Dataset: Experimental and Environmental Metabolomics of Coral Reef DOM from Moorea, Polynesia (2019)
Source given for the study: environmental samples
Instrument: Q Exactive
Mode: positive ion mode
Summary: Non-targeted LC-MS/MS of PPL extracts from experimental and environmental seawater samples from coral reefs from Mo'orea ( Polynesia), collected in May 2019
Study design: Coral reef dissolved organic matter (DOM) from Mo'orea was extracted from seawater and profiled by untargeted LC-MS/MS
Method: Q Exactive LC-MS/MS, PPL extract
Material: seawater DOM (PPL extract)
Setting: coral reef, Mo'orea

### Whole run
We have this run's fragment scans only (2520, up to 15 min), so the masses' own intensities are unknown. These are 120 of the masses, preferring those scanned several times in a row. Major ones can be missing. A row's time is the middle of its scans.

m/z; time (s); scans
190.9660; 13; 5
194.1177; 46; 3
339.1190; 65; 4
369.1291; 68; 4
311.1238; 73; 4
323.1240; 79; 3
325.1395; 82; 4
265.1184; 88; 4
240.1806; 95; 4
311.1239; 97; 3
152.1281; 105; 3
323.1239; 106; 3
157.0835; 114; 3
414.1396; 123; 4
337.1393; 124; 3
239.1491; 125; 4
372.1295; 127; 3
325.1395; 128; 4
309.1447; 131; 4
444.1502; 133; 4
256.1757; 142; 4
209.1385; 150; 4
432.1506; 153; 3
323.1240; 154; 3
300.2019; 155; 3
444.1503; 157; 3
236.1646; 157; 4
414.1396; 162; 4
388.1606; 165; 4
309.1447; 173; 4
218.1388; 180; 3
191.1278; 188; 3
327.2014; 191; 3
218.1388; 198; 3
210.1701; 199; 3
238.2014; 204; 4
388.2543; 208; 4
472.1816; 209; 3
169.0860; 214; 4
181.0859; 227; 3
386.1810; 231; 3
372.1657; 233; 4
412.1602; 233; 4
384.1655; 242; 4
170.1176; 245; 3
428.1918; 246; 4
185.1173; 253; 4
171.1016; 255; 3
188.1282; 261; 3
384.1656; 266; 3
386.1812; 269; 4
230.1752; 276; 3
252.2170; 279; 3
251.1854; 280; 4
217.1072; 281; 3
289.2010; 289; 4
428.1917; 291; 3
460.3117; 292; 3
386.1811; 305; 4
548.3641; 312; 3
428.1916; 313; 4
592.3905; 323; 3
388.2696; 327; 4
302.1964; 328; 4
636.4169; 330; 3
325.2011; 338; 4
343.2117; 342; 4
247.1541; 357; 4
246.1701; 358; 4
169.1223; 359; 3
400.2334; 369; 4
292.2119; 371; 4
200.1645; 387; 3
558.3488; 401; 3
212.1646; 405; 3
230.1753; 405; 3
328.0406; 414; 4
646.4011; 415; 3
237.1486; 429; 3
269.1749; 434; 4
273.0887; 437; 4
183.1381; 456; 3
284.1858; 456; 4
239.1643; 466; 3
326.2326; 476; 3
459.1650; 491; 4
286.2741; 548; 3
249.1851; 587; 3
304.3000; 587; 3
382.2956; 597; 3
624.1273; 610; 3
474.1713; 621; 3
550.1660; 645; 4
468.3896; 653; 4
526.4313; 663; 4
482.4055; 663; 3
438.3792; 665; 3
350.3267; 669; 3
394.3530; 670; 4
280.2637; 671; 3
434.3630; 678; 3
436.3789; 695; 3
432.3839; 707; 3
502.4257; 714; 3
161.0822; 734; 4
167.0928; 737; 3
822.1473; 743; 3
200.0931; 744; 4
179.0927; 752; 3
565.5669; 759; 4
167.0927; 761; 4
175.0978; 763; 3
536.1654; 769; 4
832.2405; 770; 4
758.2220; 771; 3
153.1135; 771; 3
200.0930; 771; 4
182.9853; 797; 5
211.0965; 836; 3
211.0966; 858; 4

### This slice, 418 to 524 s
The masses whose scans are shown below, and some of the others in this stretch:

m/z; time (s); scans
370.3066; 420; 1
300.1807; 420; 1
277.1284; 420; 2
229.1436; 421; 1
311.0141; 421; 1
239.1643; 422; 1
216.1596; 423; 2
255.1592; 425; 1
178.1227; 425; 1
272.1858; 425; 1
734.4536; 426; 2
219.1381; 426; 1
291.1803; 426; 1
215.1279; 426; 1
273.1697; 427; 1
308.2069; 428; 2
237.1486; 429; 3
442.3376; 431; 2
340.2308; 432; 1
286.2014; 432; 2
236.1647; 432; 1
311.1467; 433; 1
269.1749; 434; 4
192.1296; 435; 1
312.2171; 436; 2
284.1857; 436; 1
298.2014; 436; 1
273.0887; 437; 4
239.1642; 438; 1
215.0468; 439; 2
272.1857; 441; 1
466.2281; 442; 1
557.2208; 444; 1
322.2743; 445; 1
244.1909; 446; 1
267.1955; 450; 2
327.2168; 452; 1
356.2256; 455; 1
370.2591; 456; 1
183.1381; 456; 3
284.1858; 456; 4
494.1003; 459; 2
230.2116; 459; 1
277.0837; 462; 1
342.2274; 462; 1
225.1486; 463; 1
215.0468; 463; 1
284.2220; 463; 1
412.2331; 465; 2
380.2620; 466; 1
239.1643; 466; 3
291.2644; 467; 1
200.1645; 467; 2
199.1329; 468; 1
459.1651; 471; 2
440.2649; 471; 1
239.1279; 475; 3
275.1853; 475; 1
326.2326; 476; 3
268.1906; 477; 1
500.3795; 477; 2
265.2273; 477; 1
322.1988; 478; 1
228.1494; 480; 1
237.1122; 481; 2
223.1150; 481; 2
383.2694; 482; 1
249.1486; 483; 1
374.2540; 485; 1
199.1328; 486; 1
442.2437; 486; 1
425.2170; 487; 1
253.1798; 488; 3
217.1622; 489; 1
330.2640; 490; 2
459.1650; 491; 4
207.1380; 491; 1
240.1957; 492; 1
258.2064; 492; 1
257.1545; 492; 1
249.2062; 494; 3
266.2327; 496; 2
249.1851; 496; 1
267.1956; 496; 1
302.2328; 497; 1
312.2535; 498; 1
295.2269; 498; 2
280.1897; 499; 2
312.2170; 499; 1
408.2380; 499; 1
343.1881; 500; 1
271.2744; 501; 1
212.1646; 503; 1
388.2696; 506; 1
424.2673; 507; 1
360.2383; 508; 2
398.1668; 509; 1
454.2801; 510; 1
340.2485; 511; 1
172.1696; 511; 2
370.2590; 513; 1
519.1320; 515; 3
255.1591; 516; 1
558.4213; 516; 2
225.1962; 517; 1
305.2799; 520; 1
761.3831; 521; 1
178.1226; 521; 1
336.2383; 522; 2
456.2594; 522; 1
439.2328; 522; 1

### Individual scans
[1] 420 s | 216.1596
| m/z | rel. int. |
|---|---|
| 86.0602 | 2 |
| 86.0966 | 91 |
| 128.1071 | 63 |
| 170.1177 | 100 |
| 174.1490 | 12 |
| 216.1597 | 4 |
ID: [M+H]+ of C11H21NO3: Ethyl 3-(N-butylacetamido)propionate, CCCCN(CCC(=O)OCC)C(C)=O. Likely class: Carboxylic acids and derivatives.
Candidates for C11H21NO3 [M+H]+, with the chance of each:
  Ethyl 3-(N-butylacetamido)propionate, CCCCN(CCC(=O)OCC)C(C)=O 96%
  something else 4%
Peaks:
  216.1597: C11H22NO3+ (precursor)
  174.1490: C9H20NO2+
  170.1177: C9H16NO2+
  128.1071: C7H14NO+
  86.0966: C5H12N+

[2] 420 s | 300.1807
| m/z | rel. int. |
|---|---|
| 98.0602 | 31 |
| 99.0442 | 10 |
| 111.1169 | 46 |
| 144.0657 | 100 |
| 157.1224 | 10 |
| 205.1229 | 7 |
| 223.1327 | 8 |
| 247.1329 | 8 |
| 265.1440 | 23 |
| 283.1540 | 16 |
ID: Ion formula C15H26NO5+; adduct and structure open. Likely class: Carboxylic acids and derivatives.
Peaks:
  283.1540: C15H23O5+
  265.1440: C15H21O4+
  247.1329: C15H19O3+
  223.1327: C13H19O3+
  205.1229: C13H17O2+
  157.1224: C9H17O2+
  144.0657: C6H10NO3+
  111.1169: C8H15+
  99.0442: C5H7O2+
  98.0602: C5H8NO+

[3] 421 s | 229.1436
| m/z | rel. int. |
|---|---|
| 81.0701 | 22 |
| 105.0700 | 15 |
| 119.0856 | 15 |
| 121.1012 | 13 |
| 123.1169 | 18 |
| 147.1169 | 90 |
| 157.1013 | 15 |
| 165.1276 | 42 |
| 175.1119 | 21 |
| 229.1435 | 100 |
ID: Tentative: FA 12:2;O2 (C12H20O4, [M+H]+). (fatty acid).
Peaks:
  229.1435: C12H21O4+ (precursor)
  175.1119: C12H15O+
  165.1276: C11H17O+
  157.1013: C12H13+
  147.1169: C11H15+
  123.1169: C9H15+
  121.1012: C9H13+
  119.0856: C9H11+
  105.0700: C8H9+
  81.0701: C6H9+

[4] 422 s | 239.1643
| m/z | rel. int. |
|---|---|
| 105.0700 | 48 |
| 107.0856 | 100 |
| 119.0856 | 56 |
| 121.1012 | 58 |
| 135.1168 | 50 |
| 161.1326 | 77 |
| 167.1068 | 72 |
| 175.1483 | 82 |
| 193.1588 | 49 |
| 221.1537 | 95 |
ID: Ion C14H23O3+, likely [M+H]+ of C14H22O3; structure open.
Peaks:
  221.1537: C14H21O2+
  193.1588: C13H21O+
  175.1483: C13H19+
  167.1068: C10H15O2+
  161.1326: C12H17+
  135.1168: C10H15+
  121.1012: C9H13+
  119.0856: C9H11+
  107.0856: C8H11+
  105.0700: C8H9+

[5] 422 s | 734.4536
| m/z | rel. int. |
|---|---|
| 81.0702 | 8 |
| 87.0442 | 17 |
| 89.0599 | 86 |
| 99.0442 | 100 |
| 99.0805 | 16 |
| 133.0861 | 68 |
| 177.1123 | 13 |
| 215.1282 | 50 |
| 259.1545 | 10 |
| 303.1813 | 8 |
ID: Ion C33H68NO16+, likely [M+NH4]+ of C33H64O16; structure open.
Peaks:
  303.1813: C15H27O6+
  259.1545: C13H23O5+
  215.1282: C11H19O4+
  177.1123: C8H17O4+
  133.0861: C6H13O3+
  99.0805: C6H11O+
  99.0442: C5H7O2+
  89.0599: C4H9O2+
  87.0442: C4H7O2+
  81.0702: C6H9+

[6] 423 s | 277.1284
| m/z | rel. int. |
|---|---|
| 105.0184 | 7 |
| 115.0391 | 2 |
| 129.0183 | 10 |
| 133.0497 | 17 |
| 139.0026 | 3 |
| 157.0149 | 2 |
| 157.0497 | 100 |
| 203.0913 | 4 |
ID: Neutral formula C12H20O7 ([M+H]+); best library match Triethyl citrate, SMILES CCOC(=O)CC(O)(CC(=O)OCC)C(=O)OCC. Belongs to Organic acids and derivatives > Carboxylic acids and derivatives.
Peaks:
  203.0913: C9H15O5+
  157.0497: C7H9O4+
  133.0497: C5H9O4+
  129.0183: C5H5O4+
  115.0391: C5H7O3+
  105.0184: C3H5O4+

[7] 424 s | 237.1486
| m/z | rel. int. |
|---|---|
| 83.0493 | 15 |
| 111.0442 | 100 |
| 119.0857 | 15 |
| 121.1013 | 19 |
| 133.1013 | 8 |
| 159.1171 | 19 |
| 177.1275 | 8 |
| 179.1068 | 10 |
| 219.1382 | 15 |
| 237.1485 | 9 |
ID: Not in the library, but it fragments like 7-methylidene-10-oxo-4-propan-2-ylundec-5-enoic acid (C=C(C=CC(CCC(=O)O)C(C)C)CCC(C)=O) offset by -16.0313 = -CH4. That gives C14H20O3 ([M+H]+). The formula is firmer than the structure.
Peaks:
  237.1485: C14H21O3+ (precursor)
  219.1382: C14H19O2+
  179.1068: C11H15O2+
  177.1275: C12H17O+
  159.1171: C12H15+
  133.1013: C10H13+
  121.1013: C9H13+
  119.0857: C9H11+
  111.0442: C6H7O2+

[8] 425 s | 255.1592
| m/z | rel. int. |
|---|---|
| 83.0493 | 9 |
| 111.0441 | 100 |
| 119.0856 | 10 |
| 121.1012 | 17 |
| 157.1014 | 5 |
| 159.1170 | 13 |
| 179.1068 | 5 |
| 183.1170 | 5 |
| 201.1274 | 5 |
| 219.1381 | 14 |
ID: Ion formula C14H23O4+; adduct and structure open.
Peaks:
  219.1381: C14H19O2+
  201.1274: C14H17O+
  183.1170: C14H15+
  179.1068: C11H15O2+
  159.1170: C12H15+
  157.1014: C12H13+
  121.1012: C9H13+
  119.0856: C9H11+
  111.0441: C6H7O2+
  83.0493: C5H7O+

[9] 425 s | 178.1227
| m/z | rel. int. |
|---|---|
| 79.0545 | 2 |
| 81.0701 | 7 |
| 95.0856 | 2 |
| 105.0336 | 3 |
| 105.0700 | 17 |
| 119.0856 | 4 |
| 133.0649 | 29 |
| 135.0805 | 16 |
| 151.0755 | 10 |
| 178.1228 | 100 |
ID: Ion formula C11H16NO+; adduct and structure open.
Peaks:
  178.1228: C11H16NO+ (precursor)
  135.0805: C9H11O+
  133.0649: C9H9O+
  119.0856: C9H11+
  105.0700: C8H9+
  105.0336: C7H5O+
  95.0856: C7H11+
  81.0701: C6H9+
  79.0545: C6H7+

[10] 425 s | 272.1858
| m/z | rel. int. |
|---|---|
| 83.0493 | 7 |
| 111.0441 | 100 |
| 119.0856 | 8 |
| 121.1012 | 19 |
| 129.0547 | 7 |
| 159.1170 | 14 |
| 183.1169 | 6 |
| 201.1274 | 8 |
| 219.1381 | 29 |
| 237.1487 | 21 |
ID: Ion formula C14H26NO4+; adduct and structure open.
Peaks:
  237.1487: C14H21O3+
  219.1381: C14H19O2+
  201.1274: C14H17O+
  183.1169: C14H15+
  159.1170: C12H15+
  129.0547: C6H9O3+
  121.1012: C9H13+
  119.0856: C9H11+
  111.0441: C6H7O2+
  83.0493: C5H7O+

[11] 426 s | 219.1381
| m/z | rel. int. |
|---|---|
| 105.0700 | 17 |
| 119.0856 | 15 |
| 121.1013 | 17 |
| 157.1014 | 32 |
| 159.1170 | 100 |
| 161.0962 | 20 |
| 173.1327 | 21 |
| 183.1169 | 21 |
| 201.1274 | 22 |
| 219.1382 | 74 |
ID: Comes out with scan 7, and together they fit one molecule, C14H20O3, as [M+H]+ there and [M+H-H2O]+ here. That would make the ion C14H19O2+.
Peaks:
  219.1382: C14H19O2+ (precursor)
  201.1274: C14H17O+
  183.1169: C14H15+
  173.1327: C13H17+
  161.0962: C11H13O+
  159.1170: C12H15+
  157.1014: C12H13+
  121.1013: C9H13+
  119.0856: C9H11+
  105.0700: C8H9+

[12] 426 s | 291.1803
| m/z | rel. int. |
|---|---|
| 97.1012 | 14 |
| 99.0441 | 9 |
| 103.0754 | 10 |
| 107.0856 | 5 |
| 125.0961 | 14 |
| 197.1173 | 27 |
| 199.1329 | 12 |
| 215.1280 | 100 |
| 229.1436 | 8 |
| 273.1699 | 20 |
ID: Ion C14H27O6+, likely [M+H]+ of C14H26O6; structure open.
Candidates for C14H26O6 [M+H]+, with the chance of each:
  O=C(CCCCCCCC(=O)OCCCO)OCCO (in silico) 10%
  COCCOCCOC(=O)CCCCCCCC(=O)O (in silico) 5%
  something else 85%
Peaks:
  273.1699: C14H25O5+
  229.1436: C12H21O4+
  215.1280: C11H19O4+
  199.1329: C11H19O3+
  197.1173: C11H17O3+
  125.0961: C8H13O+
  107.0856: C8H11+
  103.0754: C5H11O2+
  99.0441: C5H7O2+
  97.1012: C7H13+

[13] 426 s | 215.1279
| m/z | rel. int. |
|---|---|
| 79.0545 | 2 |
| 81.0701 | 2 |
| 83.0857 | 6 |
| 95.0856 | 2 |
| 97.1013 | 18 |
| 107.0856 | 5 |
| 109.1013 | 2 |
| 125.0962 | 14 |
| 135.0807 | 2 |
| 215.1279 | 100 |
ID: Level 3: related to the [M+H]+ ion of Azelaic acid, O=C(O)CCCCCCCC(=O)O, with +C2H2 (+26.0157 Da). Formula C11H18O4, [M+H]+. Most simply C2H2 more (two carbons and a double bond), position undetermined. The scaffold is a hypothesis.
Peaks:
  215.1279: C11H19O4+ (precursor)
  135.0807: C9H11O+
  125.0962: C8H13O+
  109.1013: C8H13+
  107.0856: C8H11+
  97.1013: C7H13+
  95.0856: C7H11+
  83.0857: C6H11+
  81.0701: C6H9+
  79.0545: C6H7+

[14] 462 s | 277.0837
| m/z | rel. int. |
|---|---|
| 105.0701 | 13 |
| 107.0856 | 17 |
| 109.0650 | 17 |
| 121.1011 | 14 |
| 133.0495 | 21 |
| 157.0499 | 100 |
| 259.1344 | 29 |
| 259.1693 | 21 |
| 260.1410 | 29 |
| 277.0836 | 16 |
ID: Fragments with one fitting formula: 157.0499 C7H9O4+, 133.0495 C5H9O4+, 121.1011 C9H13+, 109.0650 C7H9O+, 107.0856 C8H11+, 105.0701 C8H9+. Formula candidates: C11H18O6P+ 0.29. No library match.

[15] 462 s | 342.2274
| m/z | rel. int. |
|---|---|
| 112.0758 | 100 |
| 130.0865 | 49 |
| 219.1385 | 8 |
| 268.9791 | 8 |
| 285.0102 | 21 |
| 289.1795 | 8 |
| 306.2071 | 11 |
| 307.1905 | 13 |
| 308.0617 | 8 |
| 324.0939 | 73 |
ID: Ion formula probably C18H32NO5+.
Peaks:
  307.1905: C18H27O4+
  306.2071: C18H28NO3+
  289.1795: C18H25O3+

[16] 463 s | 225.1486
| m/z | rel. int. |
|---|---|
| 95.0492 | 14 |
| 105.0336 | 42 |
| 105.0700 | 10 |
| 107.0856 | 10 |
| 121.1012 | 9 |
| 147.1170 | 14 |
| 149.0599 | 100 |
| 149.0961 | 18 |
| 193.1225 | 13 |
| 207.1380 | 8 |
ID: Ion C13H21O3+, likely [M+H]+ of C13H20O3; structure open.
Peaks:
  207.1380: C13H19O2+
  193.1225: C12H17O2+
  149.0961: C10H13O+
  147.1170: C11H15+
  121.1012: C9H13+
  107.0856: C8H11+
  105.0700: C8H9+
  105.0336: C7H5O+
  95.0492: C6H7O+

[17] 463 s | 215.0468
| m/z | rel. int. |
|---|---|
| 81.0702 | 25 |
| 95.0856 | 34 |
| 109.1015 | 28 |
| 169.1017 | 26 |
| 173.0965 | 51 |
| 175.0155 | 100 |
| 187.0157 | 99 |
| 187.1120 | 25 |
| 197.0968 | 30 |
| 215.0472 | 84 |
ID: Ion C9H12O4P+, likely [M+H]+ of C9H11O4P; structure open.
Peaks:
  215.0472: C9H12O4P+ (precursor)
  187.0157: C7H8O4P+
  175.0155: C6H8O4P+
  95.0856: C7H11+
  81.0702: C6H9+

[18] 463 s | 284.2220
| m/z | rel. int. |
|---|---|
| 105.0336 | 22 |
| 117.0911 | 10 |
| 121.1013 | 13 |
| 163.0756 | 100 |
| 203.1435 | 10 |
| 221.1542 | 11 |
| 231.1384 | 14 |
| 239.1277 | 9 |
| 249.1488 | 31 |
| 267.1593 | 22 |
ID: Ion C16H30NO3+, likely [M+NH4]+ of C16H26O3; structure open. Some main peaks are unassigned, so the spectrum may be mixed.

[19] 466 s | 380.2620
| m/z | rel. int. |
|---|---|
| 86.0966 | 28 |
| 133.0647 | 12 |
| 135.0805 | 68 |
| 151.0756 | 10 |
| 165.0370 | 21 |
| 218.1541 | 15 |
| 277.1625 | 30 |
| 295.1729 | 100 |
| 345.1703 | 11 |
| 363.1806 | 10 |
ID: Fragments with one fitting formula: 151.0756 C9H11O2+, 135.0805 C9H11O+, 86.0966 C5H12N+. Often a marker: 86.0966 (leucine or isoleucine immonium); isomers are possible. Formula candidates: C22H38NO2S+ 0.18. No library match.

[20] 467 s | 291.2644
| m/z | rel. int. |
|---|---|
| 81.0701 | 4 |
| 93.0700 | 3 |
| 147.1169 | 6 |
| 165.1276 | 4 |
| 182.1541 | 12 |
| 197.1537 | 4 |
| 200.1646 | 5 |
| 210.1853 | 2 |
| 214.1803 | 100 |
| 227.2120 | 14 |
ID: Formula candidates: C15H35N2O3+ 0.29. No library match.

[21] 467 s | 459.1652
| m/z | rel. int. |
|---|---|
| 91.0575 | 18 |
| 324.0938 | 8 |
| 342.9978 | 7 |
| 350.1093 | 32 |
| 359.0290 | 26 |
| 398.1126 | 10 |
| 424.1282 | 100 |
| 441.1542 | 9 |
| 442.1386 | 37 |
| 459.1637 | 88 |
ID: Neutral losses: NH3 to 442.1386, H2O + NH3 to 424.1282. Formula candidates: C26H24FN4OS+ 0.76. If right, neutral C26H23FN4OS, [M+H]+. Assuming C26H24FN4OS+: peaks explained: 442.1386 C26H21FN3OS+, 441.1542 C26H22FN4S+, 424.1282 C26H19FN3S+, 398.1126 C24H17FN3S+, 350.1093 C23H13FN3+, 324.0938 C21H11FN3+, 91.0575 C4H11S+. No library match.

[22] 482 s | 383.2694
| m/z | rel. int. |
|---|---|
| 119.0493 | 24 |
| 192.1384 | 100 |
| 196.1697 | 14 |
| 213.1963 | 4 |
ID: Ion formula C24H35N2O2+; adduct and structure open. Likely class: Benzene and substituted derivatives.
Peaks:
  213.1963: C12H25N2O+
  196.1697: C12H22NO+
  192.1384: C12H18NO+
  119.0493: C8H7O+

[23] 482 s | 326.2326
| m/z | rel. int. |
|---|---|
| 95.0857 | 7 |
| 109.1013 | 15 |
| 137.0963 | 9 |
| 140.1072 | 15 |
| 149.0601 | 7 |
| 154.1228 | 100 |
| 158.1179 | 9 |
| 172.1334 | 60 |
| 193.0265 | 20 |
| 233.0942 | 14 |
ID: Ion formula C18H32NO4+; adduct and structure open.
Peaks:
  172.1334: C9H18NO2+
  158.1179: C8H16NO2+
  154.1228: C9H16NO+
  149.0601: C9H9O2+
  140.1072: C8H14NO+
  137.0963: C9H13O+
  109.1013: C8H13+
  95.0857: C7H11+

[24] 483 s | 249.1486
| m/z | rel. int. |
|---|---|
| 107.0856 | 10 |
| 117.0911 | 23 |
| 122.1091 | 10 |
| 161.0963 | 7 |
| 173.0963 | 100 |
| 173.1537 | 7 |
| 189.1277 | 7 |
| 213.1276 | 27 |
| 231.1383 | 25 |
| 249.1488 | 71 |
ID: Ion formula C15H21O3+; adduct and structure open.
Peaks:
  249.1488: C15H21O3+ (precursor)
  231.1383: C15H19O2+
  213.1276: C15H17O+
  189.1277: C13H17O+
  173.0963: C12H13O+
  161.0963: C11H13O+
  117.0911: C6H13O2+
  107.0856: C8H11+

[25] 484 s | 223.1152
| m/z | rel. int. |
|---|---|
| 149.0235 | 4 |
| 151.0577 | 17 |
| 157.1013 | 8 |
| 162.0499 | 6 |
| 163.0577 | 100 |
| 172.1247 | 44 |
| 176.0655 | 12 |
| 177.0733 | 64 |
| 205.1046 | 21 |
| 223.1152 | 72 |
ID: Ion formula C13H19OS+; adduct and structure open. Likely class: Thiophenols.
Peaks:
  223.1152: C13H19OS+ (precursor)
  205.1046: C13H17S+
  177.0733: C11H13S+
  176.0655: C11H12S+•
  172.1247: C13H16+•
  163.0577: C10H11S+
  157.1013: C12H13+
  151.0577: C9H11S+

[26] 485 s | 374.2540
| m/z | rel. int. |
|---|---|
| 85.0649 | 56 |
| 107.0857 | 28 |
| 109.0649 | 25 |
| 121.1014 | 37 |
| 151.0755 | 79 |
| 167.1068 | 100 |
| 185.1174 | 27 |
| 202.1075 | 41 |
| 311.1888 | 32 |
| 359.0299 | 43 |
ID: Ion formula C19H36NO6+; adduct and structure open.
Peaks:
  202.1075: C9H16NO4+
  185.1174: C10H17O3+
  167.1068: C10H15O2+
  151.0755: C9H11O2+
  121.1014: C9H13+
  109.0649: C7H9O+
  107.0857: C8H11+
  85.0649: C5H9O+

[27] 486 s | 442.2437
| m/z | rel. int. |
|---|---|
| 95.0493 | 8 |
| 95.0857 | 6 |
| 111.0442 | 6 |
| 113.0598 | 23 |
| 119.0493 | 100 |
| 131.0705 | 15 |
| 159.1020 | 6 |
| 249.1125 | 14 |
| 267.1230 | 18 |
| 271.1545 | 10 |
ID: Ion C22H36NO8+, likely [M+NH4]+ of C22H32O8; structure open.
Peaks:
  271.1545: C14H23O5+
  267.1230: C14H19O5+
  249.1125: C14H17O4+
  159.1020: C8H15O3+
  131.0705: C6H11O3+
  119.0493: C8H7O+
  113.0598: C6H9O2+
  111.0442: C6H7O2+
  95.0857: C7H11+
  95.0493: C6H7O+

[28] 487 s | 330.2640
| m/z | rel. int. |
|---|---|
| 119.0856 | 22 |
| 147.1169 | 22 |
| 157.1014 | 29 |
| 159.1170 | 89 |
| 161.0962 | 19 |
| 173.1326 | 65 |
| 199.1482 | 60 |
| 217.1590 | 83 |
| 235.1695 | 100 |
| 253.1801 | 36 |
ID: Ion C18H36NO4+, likely [M+NH4]+ of C18H32O4; structure open.
Peaks:
  253.1801: C15H25O3+
  235.1695: C15H23O2+
  217.1590: C15H21O+
  199.1482: C15H19+
  173.1326: C13H17+
  161.0962: C11H13O+
  159.1170: C12H15+
  157.1014: C12H13+
  147.1169: C11H15+
  119.0856: C9H11+

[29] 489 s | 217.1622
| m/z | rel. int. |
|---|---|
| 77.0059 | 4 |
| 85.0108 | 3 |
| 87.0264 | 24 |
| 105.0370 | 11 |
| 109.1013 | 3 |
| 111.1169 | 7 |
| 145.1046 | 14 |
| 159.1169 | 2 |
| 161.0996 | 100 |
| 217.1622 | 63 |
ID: Level 4: C12H25OS+.
Peaks:
  217.1622: C12H25OS+ (precursor)
  161.0996: C8H17OS+
  145.1046: C8H17S+
  111.1169: C8H15+
  105.0370: C4H9OS+
  87.0264: C4H7S+
  77.0059: C2H5OS+

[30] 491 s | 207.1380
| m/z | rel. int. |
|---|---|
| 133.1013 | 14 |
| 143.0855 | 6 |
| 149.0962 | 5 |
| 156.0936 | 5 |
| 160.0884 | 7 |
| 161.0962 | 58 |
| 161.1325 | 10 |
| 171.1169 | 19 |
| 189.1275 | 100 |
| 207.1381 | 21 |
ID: Ion C13H19O2+, likely [M+H]+ of C13H18O2; structure open.
Peaks:
  207.1381: C13H19O2+ (precursor)
  189.1275: C13H17O+
  171.1169: C13H15+
  161.1325: C12H17+
  161.0962: C11H13O+
  149.0962: C10H13O+
  143.0855: C11H11+
  133.1013: C10H13+

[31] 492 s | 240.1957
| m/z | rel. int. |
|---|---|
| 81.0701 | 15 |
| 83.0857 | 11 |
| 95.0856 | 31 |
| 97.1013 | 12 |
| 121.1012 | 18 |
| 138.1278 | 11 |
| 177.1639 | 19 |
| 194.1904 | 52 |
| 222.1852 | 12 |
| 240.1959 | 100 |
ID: Ion formula C14H26NO2+; adduct and structure open.
Peaks:
  240.1959: C14H26NO2+ (precursor)
  222.1852: C14H24NO+
  194.1904: C13H24N+
  177.1639: C13H21+
  138.1278: C9H16N+
  121.1012: C9H13+
  97.1013: C7H13+
  95.0856: C7H11+
  83.0857: C6H11+
  81.0701: C6H9+

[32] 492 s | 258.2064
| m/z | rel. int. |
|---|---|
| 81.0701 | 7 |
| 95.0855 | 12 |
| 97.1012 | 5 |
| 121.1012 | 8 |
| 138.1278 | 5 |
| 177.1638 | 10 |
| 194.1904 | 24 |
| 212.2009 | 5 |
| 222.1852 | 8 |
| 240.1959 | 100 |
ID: Ion C14H28NO3+, likely [M+H]+ of C14H27NO3; structure open. Likely class: Fatty Acyls.
Candidates for C14H27NO3 [M+H]+, with the chance of each:
  14-amino-14-oxotetradecanoic acid, NC(=O)CCCCCCCCCCCCC(=O)O (in silico) 12%
  14-amino-7-oxotetradecanoic acid, NCCCCCCCC(=O)CCCCCC(=O)O 6%
  something else 82%
Peaks:
  240.1959: C14H26NO2+
  222.1852: C14H24NO+
  212.2009: C13H26NO+
  194.1904: C13H24N+
  177.1638: C13H21+
  138.1278: C9H16N+
  121.1012: C9H13+
  97.1012: C7H13+
  95.0855: C7H11+
  81.0701: C6H9+

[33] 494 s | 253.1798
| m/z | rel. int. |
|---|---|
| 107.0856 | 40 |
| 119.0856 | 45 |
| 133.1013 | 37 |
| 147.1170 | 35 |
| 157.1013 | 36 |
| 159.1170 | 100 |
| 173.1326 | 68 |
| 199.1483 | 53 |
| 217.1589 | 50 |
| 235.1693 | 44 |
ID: Ion formula C15H25O3+; adduct and structure open.
Peaks:
  235.1693: C15H23O2+
  217.1589: C15H21O+
  199.1483: C15H19+
  173.1326: C13H17+
  159.1170: C12H15+
  157.1013: C12H13+
  147.1170: C11H15+
  133.1013: C10H13+
  119.0856: C9H11+
  107.0856: C8H11+

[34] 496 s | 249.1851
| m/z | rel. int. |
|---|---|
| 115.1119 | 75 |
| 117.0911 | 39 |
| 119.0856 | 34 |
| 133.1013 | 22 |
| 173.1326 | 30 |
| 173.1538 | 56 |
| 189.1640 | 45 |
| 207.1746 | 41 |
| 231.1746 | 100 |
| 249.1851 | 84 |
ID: Ion formula C16H25O2+; adduct and structure open. Likely class: Prenol lipids.
Peaks:
  249.1851: C16H25O2+ (precursor)
  231.1746: C16H23O+
  207.1746: C14H23O+
  189.1640: C14H21+
  173.1538: C10H21O2+
  173.1326: C13H17+
  133.1013: C10H13+
  119.0856: C9H11+
  117.0911: C6H13O2+
  115.1119: C7H15O+

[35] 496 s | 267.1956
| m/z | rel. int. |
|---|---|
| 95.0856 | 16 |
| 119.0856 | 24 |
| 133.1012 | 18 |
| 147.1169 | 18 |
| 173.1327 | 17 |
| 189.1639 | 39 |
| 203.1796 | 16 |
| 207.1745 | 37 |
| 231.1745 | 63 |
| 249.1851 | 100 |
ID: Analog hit: 12,15-dihydroxy-7-methyl-8-oxabicyclo[11.3.0]hexadeca-2,10-dien-9-one | CC1CCCC=CC2CC(O)CC2C(O)C=CC(=O)O1 | [M+H-H2O]+ | delta +4.0313 | +H4. Ion formula C16H27O3+. The scaffold is a hypothesis.
Peaks:
  249.1851: C16H25O2+
  231.1745: C16H23O+
  207.1745: C14H23O+
  203.1796: C15H23+
  189.1639: C14H21+
  173.1327: C13H17+
  147.1169: C11H15+
  133.1012: C10H13+
  119.0856: C9H11+
  95.0856: C7H11+

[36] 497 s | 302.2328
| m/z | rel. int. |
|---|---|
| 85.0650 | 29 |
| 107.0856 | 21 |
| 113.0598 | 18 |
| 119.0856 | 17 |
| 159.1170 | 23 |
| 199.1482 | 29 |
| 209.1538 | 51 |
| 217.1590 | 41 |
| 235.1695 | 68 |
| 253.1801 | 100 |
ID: Ion formula C16H32NO4+; adduct and structure open.
Peaks:
  253.1801: C15H25O3+
  235.1695: C15H23O2+
  217.1590: C15H21O+
  209.1538: C13H21O2+
  199.1482: C15H19+
  159.1170: C12H15+
  119.0856: C9H11+
  113.0598: C6H9O2+
  107.0856: C8H11+
  85.0650: C5H9O+

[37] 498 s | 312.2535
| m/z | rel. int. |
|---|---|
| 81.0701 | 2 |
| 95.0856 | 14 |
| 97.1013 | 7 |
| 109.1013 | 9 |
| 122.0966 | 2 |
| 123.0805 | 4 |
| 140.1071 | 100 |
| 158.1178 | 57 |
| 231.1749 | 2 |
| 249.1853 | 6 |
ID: Ion formula C18H34NO3+; adduct and structure open.
Peaks:
  249.1853: C16H25O2+
  158.1178: C8H16NO2+
  140.1071: C8H14NO+
  123.0805: C8H11O+
  109.1013: C8H13+
  97.1013: C7H13+
  95.0856: C7H11+

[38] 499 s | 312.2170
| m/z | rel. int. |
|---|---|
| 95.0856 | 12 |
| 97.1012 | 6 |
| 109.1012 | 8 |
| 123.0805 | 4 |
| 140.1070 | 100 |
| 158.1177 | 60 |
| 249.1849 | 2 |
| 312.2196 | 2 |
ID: Ion formula C17H30NO4+; adduct and structure open.
Peaks:
  312.2196: C17H30NO4+ (precursor)
  158.1177: C8H16NO2+
  140.1070: C8H14NO+
  109.1012: C8H13+
  97.1012: C7H13+
  95.0856: C7H11+

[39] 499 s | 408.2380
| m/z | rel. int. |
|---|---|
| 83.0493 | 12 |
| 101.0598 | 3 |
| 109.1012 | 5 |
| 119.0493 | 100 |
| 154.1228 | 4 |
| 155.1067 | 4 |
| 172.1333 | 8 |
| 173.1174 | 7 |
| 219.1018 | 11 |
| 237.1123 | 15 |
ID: Ion formula C22H34NO6+; adduct and structure open.
Peaks:
  237.1123: C13H17O4+
  219.1018: C13H15O3+
  173.1174: C9H17O3+
  172.1333: C9H18NO2+
  155.1067: C9H15O2+
  154.1228: C9H16NO+
  119.0493: C8H7O+
  109.1012: C8H13+
  83.0493: C5H7O+

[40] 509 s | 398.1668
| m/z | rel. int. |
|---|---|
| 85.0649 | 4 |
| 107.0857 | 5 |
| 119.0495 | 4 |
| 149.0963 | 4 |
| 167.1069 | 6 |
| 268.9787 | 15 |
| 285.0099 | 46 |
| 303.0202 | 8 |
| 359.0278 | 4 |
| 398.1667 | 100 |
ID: Reads as siloxane background ion.

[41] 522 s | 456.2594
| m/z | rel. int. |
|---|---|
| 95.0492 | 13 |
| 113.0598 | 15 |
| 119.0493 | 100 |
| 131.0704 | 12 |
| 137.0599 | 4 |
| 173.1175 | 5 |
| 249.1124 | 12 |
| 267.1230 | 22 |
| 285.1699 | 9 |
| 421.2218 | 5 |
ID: Ion C23H38NO8+, likely [M+NH4]+ of C23H34O8; structure open.
Peaks:
  421.2218: C23H33O7+
  285.1699: C15H25O5+
  267.1230: C14H19O5+
  249.1124: C14H17O4+
  173.1175: C9H17O3+
  137.0599: C8H9O2+
  131.0704: C6H11O3+
  119.0493: C8H7O+
  113.0598: C6H9O2+
  95.0492: C6H7O+

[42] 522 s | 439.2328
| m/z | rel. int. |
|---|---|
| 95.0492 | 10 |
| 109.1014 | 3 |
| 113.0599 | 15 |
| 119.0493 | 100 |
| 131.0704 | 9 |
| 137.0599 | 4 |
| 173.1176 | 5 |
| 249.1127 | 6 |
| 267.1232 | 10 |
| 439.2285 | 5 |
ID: Elutes with scan 41, and together they fit one molecule, C23H34O8, as [M+NH4]+ there and [M+H]+ here. That would make the ion C23H35O8+.
Peaks:
  439.2285: C23H35O8+ (precursor)
  267.1232: C14H19O5+
  249.1127: C14H17O4+
  173.1176: C9H17O3+
  137.0599: C8H9O2+
  131.0704: C6H11O3+
  119.0493: C8H7O+
  113.0599: C6H9O2+
  95.0492: C6H7O+

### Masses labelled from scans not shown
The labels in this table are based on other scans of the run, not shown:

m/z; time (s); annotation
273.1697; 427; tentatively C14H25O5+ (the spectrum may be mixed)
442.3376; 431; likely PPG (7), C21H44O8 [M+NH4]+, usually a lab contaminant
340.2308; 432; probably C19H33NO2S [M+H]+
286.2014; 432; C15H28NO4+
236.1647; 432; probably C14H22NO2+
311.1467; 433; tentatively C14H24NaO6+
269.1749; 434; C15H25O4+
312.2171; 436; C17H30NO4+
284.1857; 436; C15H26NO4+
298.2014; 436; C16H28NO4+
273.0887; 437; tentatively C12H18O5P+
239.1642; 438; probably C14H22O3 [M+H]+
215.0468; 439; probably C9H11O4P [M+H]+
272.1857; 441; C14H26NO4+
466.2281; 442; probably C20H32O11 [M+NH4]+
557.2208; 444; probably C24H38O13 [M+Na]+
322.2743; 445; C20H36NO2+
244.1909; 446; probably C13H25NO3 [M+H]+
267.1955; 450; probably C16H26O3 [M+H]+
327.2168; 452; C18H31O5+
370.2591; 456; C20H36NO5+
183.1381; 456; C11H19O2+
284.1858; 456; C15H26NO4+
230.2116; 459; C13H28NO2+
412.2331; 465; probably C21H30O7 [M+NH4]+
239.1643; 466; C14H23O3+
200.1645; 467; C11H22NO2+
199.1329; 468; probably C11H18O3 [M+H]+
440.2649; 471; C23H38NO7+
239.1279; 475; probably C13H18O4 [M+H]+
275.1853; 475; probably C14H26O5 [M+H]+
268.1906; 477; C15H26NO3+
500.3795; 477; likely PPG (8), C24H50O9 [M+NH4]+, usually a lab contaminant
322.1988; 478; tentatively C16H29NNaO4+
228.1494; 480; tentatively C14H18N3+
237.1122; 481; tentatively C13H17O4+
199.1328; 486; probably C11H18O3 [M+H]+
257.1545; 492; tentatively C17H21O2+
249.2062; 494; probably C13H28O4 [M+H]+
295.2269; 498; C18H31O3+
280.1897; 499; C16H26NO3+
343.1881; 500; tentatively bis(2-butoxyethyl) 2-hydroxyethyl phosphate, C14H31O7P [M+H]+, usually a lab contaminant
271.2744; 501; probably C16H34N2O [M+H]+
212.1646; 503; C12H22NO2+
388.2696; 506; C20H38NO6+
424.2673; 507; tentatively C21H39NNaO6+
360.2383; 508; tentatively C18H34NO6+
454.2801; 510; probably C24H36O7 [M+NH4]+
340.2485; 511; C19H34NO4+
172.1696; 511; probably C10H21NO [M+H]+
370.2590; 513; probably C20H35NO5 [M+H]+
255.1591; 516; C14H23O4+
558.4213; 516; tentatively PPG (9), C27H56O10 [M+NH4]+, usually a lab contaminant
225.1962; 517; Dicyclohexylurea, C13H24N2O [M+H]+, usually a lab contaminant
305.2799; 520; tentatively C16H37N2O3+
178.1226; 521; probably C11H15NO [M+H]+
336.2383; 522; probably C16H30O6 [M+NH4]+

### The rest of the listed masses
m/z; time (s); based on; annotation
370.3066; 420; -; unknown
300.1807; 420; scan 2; C15H26NO5+
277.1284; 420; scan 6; putatively Triethyl citrate, C12H20O7 [M+H]+, usually a lab contaminant
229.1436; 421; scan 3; tentatively FA 12:2;O2 or an isomer, C12H20O4 [M+H]+
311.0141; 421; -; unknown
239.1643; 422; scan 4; probably C14H22O3 [M+H]+
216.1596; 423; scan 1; Ethyl 3-(N-butylacetamido)propionate, C11H21NO3 [M+H]+
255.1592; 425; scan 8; C14H23O4+
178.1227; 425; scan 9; C11H16NO+
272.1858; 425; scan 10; C14H26NO4+
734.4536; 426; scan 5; probably C33H64O16 [M+NH4]+, in a PEG-type series, so probably a contaminant
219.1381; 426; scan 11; C14H19O2+
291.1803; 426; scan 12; probably C14H26O6 [M+H]+
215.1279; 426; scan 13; probably C11H18O4 [M+H]+
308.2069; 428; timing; probably [M+NH4]+ of the molecule that gives 291.1803 (C14H26O6)
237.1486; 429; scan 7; probably C14H20O3 [M+H]+
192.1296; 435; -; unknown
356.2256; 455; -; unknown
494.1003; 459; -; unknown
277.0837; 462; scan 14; unknown
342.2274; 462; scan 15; tentatively C18H32NO5+
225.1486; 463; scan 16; probably C13H20O3 [M+H]+
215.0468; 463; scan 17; probably C9H11O4P [M+H]+
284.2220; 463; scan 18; probably C16H26O3 [M+NH4]+ (the spectrum may be mixed)
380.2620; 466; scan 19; unknown
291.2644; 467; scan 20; unknown
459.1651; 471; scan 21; unknown
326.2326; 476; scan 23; C18H32NO4+
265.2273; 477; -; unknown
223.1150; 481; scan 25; C13H19OS+
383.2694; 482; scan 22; C24H35N2O2+
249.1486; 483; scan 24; C15H21O3+
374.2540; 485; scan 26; C19H36NO6+
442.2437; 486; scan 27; probably C22H32O8 [M+NH4]+
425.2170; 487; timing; probably [M+H]+ of the molecule that gives 442.2437 (C22H32O8)
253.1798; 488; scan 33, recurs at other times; C15H25O3+ (perhaps background, or a peak's tail)
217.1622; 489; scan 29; C12H25OS+
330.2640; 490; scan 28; probably C18H32O4 [M+NH4]+
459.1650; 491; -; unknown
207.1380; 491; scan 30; probably C13H18O2 [M+H]+
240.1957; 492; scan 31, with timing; probably [M+H-H2O]+ of the molecule that gives 258.2064 (C14H27NO3)
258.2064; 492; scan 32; probably C14H27NO3 [M+H]+
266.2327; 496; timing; probably [M+NH4]+ of the molecule that gives 249.2062 (C13H28O4)
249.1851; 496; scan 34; C16H25O2+
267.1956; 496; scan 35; C16H27O3+
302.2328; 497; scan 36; C16H32NO4+
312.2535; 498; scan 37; C18H34NO3+
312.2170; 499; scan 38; C17H30NO4+
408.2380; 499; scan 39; C22H34NO6+
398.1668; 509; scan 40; probably a siloxane background ion
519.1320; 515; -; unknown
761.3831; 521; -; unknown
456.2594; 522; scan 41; probably C23H34O8 [M+NH4]+
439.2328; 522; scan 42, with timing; probably [M+H]+ of the molecule that gives 456.2594 (C23H34O8)

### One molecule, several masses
- At 426 s, 2 masses probably come from one molecule, C14H26O6: 291.1803 [M+H]+ and 308.2069 [M+NH4]+.
- At 486 s, 2 masses probably come from one molecule, C22H32O8: 442.2437 [M+NH4]+ and 425.2170 [M+H]+.
- At 492 s, 2 masses probably come from one molecule, C14H27NO3: 258.2064 [M+H]+ and 240.1957 [M+H-H2O]+.
- At 494 s, 2 masses probably come from one molecule, C13H28O4: 249.2062 [M+H]+ and 266.2327 [M+NH4]+.
- At 522 s, 2 masses probably come from one molecule, C23H34O8: 456.2594 [M+NH4]+ and 439.2328 [M+H]+.